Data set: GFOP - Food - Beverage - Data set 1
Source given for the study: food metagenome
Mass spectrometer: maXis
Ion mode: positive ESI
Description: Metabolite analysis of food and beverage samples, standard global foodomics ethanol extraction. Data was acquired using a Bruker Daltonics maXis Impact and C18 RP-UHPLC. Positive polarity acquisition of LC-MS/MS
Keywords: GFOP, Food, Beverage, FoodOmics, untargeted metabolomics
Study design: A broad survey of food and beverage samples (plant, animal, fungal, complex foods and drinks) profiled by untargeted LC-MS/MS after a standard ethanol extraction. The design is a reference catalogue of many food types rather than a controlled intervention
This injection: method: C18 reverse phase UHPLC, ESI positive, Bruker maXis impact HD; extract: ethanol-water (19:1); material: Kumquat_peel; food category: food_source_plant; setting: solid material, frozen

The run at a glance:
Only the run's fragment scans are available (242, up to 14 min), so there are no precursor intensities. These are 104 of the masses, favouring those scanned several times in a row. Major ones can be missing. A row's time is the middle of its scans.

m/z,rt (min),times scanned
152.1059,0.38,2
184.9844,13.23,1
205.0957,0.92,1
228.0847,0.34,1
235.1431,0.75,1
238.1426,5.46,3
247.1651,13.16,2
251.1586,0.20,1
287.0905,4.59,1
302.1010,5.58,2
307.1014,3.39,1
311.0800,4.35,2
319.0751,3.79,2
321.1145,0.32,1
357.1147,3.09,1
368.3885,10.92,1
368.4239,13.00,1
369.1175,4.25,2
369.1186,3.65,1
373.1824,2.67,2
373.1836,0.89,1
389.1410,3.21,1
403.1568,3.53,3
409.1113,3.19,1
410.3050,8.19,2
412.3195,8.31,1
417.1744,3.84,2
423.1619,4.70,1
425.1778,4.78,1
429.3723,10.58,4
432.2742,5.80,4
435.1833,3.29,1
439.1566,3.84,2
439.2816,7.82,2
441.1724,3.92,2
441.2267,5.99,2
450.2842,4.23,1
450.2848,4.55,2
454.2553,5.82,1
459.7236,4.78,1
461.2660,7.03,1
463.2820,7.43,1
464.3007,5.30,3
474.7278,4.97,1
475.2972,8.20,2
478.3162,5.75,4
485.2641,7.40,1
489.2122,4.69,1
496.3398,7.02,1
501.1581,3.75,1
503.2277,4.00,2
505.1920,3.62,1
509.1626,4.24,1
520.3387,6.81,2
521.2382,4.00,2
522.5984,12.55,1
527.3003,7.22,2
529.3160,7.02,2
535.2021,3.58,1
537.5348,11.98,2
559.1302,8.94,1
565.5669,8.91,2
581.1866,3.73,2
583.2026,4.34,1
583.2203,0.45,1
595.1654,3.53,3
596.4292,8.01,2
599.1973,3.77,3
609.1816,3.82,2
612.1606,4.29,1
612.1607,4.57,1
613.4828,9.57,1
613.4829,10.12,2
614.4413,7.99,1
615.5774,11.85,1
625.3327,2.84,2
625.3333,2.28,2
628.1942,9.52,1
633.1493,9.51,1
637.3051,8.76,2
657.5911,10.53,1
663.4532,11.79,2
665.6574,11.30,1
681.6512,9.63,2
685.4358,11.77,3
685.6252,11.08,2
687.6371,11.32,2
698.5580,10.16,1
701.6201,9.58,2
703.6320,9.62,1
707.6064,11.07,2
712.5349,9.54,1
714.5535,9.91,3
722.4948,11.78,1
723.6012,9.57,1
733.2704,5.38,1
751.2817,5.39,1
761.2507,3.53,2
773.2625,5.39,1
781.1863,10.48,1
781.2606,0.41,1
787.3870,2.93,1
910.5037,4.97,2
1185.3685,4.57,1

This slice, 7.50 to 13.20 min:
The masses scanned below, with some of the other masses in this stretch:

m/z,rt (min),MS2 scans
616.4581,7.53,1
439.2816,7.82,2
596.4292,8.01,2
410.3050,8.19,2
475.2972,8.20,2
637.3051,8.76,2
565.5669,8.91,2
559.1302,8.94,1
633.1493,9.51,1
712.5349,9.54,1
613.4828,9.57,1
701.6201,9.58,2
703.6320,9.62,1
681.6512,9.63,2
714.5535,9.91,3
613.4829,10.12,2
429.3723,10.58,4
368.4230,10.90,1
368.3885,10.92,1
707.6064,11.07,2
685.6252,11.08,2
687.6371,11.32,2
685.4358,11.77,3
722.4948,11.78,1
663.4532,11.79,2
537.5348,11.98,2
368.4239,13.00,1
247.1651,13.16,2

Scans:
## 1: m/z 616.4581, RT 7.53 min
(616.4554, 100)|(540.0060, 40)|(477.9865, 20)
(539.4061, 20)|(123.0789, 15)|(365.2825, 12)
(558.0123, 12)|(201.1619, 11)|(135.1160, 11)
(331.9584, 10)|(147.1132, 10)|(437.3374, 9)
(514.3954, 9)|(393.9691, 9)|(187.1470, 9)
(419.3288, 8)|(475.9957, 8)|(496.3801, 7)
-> Low-mass fragments fit 135.1160 C10H15+. Formula: undetermined. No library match.

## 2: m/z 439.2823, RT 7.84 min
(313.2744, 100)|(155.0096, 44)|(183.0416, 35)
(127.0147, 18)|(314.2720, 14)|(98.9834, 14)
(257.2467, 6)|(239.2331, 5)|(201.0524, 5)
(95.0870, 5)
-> Composition C21H44O7P+; not identified further.
Fragment ions: 98.9834 H4O4P+; 127.0147 C2H8O4P+; 155.0096 C3H8O5P+; 183.0416 C5H12O5P+; 257.2467 C16H33O2+

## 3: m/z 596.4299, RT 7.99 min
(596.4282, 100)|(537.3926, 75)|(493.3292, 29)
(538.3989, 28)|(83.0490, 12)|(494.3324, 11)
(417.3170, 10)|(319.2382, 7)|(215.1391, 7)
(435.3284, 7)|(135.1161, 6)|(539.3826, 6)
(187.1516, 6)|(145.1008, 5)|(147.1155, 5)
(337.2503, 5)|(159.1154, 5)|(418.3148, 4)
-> Low-mass fragments fit 159.1154 C12H15+, 147.1155 C11H15+, 145.1008 C11H13+, 135.1161 C10H15+, 83.0490 C5H7O+. Formula: undetermined. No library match.

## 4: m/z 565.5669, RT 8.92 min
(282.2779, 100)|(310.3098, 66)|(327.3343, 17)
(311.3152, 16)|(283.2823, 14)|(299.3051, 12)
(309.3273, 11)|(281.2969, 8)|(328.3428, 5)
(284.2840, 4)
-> Tentatively N-[2-(hexadecanoylamino)ethyl]octadecanamide, CCCCCCCCCCCCCCCCCC(=O)NCCNC(=O)CCCCCCCCCCCCCCC or a related isomer (C36H72N2O2, [M+H]+).
Structure candidates for C36H72N2O2 [M+H]+, most likely first: N-[2-(hexadecanoylamino)ethyl]octadecanamide, CCCCCCCCCCCCCCCCCC(=O)NCCNC(=O)CCCCCCCCCCCCCCC: 0.43; other: 0.57
Fragment ions: 282.2779 C18H36NO+; 299.3051 C18H39N2O+; 310.3098 C20H40NO+; 327.3343 C20H43N2O+

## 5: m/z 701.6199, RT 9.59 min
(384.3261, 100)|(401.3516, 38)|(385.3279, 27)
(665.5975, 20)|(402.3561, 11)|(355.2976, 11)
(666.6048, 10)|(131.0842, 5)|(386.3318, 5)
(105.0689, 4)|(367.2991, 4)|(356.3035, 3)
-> Best ion formula, uncertain: C44H81N2O4+. Class: Fatty Acyls.
Structure candidates for C44H80N2O4 [M+H]+, most likely first: CCCCCCC(O)CCCCCCCCCCC(=O)NCc1cccc(CNC(=O)CCCCCCCCCCC(O)CCCCCC)c1: 0.28; CCCCCCC(O)CCCCCCCCCCC(=O)NCc1ccc(CNC(=O)CCCCCCCCCCC(O)CCCCCC)cc1: 0.17; CCCCCCCC(O)CCCCCCCCCC(=O)NCc1cccc(CNC(=O)CCCCCCCCCC(O)CCCCCCC)c1: 0.03; other: 0.52
Fragment ions: 131.0842 C10H11+; 355.2976 C25H39O+; 384.3261 C26H42NO+; 401.3516 C26H45N2O+; 665.5975 C44H77N2O2+

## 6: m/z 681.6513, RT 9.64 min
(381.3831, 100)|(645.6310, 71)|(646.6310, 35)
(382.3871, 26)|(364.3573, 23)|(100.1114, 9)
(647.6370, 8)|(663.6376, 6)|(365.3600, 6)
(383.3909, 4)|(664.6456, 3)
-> Tentatively CCCCCCC(O)CCCCCCCCCCC(=O)NCCCCCCNC(=O)CCCCCCCCCCC(O)CCCCCC or a related isomer (C42H84N2O4, [M+H]+). Class: Fatty Acyls.
Fragment ions: 100.1114 C6H14N+; 364.3573 C24H46NO+; 381.3831 C24H49N2O+; 663.6376 C42H83N2O3+

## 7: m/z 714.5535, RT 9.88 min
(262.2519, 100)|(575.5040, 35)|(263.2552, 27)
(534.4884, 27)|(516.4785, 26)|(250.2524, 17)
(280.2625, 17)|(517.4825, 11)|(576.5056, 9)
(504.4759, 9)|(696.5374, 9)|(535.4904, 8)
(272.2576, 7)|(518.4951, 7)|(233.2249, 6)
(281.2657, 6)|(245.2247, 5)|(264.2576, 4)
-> A weak lead: HexCer 34:2;O3, C40H75NO9, [M+H]+.
Fragment ions: 233.2249 C17H29+; 245.2247 C18H29+; 250.2524 C17H32N+; 262.2519 C18H32N+; 272.2576 C16H34NO2+; 280.2625 C18H34NO+; 504.4759 C33H62NO2+; 534.4884 C34H64NO3+; 696.5374 C40H74NO8+

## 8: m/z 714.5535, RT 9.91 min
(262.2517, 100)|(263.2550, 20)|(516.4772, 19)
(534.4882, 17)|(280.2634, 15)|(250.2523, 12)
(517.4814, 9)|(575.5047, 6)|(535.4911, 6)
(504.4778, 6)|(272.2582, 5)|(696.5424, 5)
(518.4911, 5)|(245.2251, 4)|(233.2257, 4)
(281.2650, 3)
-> A weak lead: HexCer 34:2;O3, C40H75NO9, [M+H]+.
Fragment ions: 250.2523 C17H32N+; 262.2517 C18H32N+; 272.2582 C16H34NO2+; 280.2634 C18H34NO+; 504.4778 C33H62NO2+; 516.4772 C34H62NO2+; 518.4911 C34H64NO2+; 534.4882 C34H64NO3+

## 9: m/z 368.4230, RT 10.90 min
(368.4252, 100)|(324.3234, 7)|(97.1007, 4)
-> Best ion formula, uncertain: C25H54N+. A better scan would help confirm this.

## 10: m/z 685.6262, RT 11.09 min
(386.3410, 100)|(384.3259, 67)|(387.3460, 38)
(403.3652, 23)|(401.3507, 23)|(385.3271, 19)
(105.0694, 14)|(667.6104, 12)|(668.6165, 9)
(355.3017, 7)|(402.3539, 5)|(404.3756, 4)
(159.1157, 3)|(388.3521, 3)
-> Best ion formula, uncertain: C44H81N2O3+.
Structure candidates for C44H80N2O3 [M+H]+, most likely first: CCCCCCCCCCCCCCCCCC(=O)NCc1cccc(CNC(=O)CCCCCCCCCCC(O)CCCCCC)c1: 0.26; other: 0.74
Fragment ions: 105.0694 C8H9+; 384.3259 C26H42NO+; 386.3410 C26H44NO+; 401.3507 C26H45N2O+; 403.3652 C26H47N2O+; 667.6104 C44H79N2O2+

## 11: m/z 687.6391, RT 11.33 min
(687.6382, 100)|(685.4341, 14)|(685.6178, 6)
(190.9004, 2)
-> Composition C42H84N2NaO3+; not identified further. This ion alone may not settle the call.

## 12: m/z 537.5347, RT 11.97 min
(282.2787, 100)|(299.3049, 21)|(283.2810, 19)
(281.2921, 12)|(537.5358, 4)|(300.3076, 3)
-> Tentatively N-[2-(hexadecanoylamino)ethyl]hexadecanamide, CCCCCCCCCCCCCCCC(=O)NCCNC(=O)CCCCCCCCCCCCCCC or a related isomer (C34H68N2O2, [M+H]+). Class: Fatty Acyls.
Fragment ions: 281.2921 C18H37N2+; 282.2787 C18H36NO+; 299.3049 C18H39N2O+; 537.5358 precursor

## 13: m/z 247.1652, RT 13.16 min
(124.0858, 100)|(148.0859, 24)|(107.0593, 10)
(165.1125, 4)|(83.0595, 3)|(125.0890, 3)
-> Best ion formula, uncertain: C12H19N6+.
Fragment ions: 107.0593 C6H7N2+; 124.0858 C6H10N3+; 148.0859 C8H10N3+; 165.1125 C8H13N4+

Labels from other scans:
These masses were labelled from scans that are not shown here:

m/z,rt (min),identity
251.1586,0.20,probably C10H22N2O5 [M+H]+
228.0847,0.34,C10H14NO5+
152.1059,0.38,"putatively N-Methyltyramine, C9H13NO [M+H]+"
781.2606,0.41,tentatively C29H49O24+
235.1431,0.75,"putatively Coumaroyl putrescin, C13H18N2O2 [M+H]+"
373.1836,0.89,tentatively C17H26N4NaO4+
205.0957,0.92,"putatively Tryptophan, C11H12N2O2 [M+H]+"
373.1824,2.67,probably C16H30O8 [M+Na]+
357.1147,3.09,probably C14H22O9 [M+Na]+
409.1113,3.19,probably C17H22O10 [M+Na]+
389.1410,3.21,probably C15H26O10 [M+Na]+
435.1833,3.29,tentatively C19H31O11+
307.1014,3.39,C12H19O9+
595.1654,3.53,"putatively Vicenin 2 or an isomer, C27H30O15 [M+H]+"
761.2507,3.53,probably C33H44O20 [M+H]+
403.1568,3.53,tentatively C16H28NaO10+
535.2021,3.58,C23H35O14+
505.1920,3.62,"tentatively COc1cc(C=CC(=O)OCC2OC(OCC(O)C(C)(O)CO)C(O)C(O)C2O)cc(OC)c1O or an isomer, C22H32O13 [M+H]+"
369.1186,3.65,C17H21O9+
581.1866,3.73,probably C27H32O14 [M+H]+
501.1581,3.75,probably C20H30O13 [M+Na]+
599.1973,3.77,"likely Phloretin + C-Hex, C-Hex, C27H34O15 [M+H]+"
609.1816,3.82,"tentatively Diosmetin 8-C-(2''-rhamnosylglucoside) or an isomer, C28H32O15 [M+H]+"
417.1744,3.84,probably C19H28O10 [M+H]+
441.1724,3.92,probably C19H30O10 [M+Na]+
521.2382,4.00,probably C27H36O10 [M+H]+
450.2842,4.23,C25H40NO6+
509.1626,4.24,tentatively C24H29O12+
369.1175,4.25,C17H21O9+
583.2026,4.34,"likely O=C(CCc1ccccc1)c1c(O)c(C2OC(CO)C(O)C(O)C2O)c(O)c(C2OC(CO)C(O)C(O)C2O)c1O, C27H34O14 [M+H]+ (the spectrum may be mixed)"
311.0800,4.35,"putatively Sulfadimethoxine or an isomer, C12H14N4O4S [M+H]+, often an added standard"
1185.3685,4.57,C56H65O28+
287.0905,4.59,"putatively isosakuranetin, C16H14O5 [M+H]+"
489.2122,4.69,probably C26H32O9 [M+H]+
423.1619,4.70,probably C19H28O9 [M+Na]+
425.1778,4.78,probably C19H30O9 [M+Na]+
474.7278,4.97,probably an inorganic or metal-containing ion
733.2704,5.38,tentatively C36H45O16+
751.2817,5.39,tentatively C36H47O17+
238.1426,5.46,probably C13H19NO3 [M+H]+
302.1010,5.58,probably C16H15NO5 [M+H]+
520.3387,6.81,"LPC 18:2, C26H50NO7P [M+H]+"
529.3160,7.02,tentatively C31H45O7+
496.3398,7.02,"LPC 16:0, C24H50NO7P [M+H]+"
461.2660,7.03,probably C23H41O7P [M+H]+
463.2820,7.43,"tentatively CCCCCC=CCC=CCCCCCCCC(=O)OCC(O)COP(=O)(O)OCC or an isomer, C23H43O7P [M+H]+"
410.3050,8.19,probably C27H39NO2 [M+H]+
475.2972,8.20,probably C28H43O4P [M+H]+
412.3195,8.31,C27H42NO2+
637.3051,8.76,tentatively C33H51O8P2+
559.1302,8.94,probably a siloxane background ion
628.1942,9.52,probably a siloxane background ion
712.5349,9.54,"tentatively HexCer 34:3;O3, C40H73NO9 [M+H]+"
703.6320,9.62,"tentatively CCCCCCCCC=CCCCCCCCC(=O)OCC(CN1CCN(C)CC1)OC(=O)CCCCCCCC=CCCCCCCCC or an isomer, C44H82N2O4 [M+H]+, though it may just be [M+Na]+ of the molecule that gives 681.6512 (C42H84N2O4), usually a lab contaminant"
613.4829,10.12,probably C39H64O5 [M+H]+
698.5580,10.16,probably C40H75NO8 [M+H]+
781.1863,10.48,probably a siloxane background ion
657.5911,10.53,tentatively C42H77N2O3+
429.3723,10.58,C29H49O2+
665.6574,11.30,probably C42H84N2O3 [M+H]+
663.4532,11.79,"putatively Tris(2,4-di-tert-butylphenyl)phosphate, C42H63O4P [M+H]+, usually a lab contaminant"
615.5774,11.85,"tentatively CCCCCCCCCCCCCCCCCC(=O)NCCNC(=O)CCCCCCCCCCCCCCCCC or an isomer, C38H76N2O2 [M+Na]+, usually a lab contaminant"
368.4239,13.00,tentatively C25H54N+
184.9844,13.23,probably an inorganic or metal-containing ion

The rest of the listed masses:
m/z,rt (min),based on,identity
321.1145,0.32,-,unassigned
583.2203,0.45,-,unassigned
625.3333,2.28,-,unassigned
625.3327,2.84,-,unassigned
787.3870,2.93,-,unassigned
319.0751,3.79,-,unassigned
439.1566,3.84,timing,probably [M+Na]+ of the molecule that gives 417.1744 (C19H28O10)
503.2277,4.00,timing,probably [M+H-H2O]+ of the molecule that gives 521.2382 (C27H36O10)
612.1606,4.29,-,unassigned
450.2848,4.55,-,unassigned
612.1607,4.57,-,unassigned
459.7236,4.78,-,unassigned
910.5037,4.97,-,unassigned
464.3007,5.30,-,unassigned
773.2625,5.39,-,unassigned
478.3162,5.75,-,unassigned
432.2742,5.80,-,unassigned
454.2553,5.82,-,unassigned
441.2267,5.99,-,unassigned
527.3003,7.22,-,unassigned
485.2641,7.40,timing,probably [M+Na]+ of the molecule that gives 463.2820 (tentatively CCCCCC=CCC=CCCCCCCCC(=O)OCC(O)COP(=O)(O)OCC or an isomer)
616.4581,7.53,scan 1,unassigned
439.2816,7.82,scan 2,C21H44O7P+
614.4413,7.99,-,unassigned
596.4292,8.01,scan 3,unassigned
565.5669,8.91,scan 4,"tentatively N-[2-(hexadecanoylamino)ethyl]octadecanamide or an isomer, C36H72N2O2 [M+H]+, usually a lab contaminant"
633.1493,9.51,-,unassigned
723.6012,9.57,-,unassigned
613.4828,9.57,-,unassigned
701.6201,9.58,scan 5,tentatively C44H81N2O4+
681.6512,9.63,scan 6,"tentatively CCCCCCC(O)CCCCCCCCCCC(=O)NCCCCCCNC(=O)CCCCCCCCCCC(O)CCCCCC or an isomer, C42H84N2O4 [M+H]+, usually a lab contaminant"
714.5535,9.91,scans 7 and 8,"tentatively HexCer 34:2;O3, C40H75NO9 [M+H]+"
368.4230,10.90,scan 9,tentatively C25H54N+
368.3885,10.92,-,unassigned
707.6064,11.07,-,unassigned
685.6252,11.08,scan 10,tentatively C44H81N2O3+
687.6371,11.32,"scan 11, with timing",probably [M+Na]+ of the molecule that gives 665.6574 (C42H84N2O3)
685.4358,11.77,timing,"probably [M+Na]+ of the molecule that gives 663.4532 (putatively Tris(2,4-di-tert-butylphenyl)phosphate), usually a lab contaminant"
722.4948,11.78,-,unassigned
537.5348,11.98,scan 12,"tentatively N-[2-(hexadecanoylamino)ethyl]hexadecanamide or an isomer, C34H68N2O2 [M+H]+, usually a lab contaminant"
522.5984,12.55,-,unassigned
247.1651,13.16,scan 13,tentatively C12H19N6+

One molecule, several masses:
- At 3.84 min, 2 masses probably come from one molecule, C19H28O10: 417.1744 [M+H]+ and 439.1566 [M+Na]+.
- At 4.00 min, 2 masses probably come from one molecule, C27H36O10: 521.2382 [M+H]+ and 503.2277 [M+H-H2O]+.
- At 7.43 min, 2 masses probably come from one molecule, tentatively CCCCCC=CCC=CCCCCCCCC(=O)OCC(O)COP(=O)(O)OCC or an isomer (C23H43O7P): 463.2820 [M+H]+ and 485.2641 [M+Na]+.
- At 11.30 min, 2 masses probably come from one molecule, C42H84N2O3: 665.6574 [M+H]+ and 687.6371 [M+Na]+.
- At 11.79 min, 2 masses probably come from one molecule, putatively Tris(2,4-di-tert-butylphenyl)phosphate (C42H63O4P), usually a lab contaminant: 663.4532 [M+H]+ and 685.4358 [M+Na]+.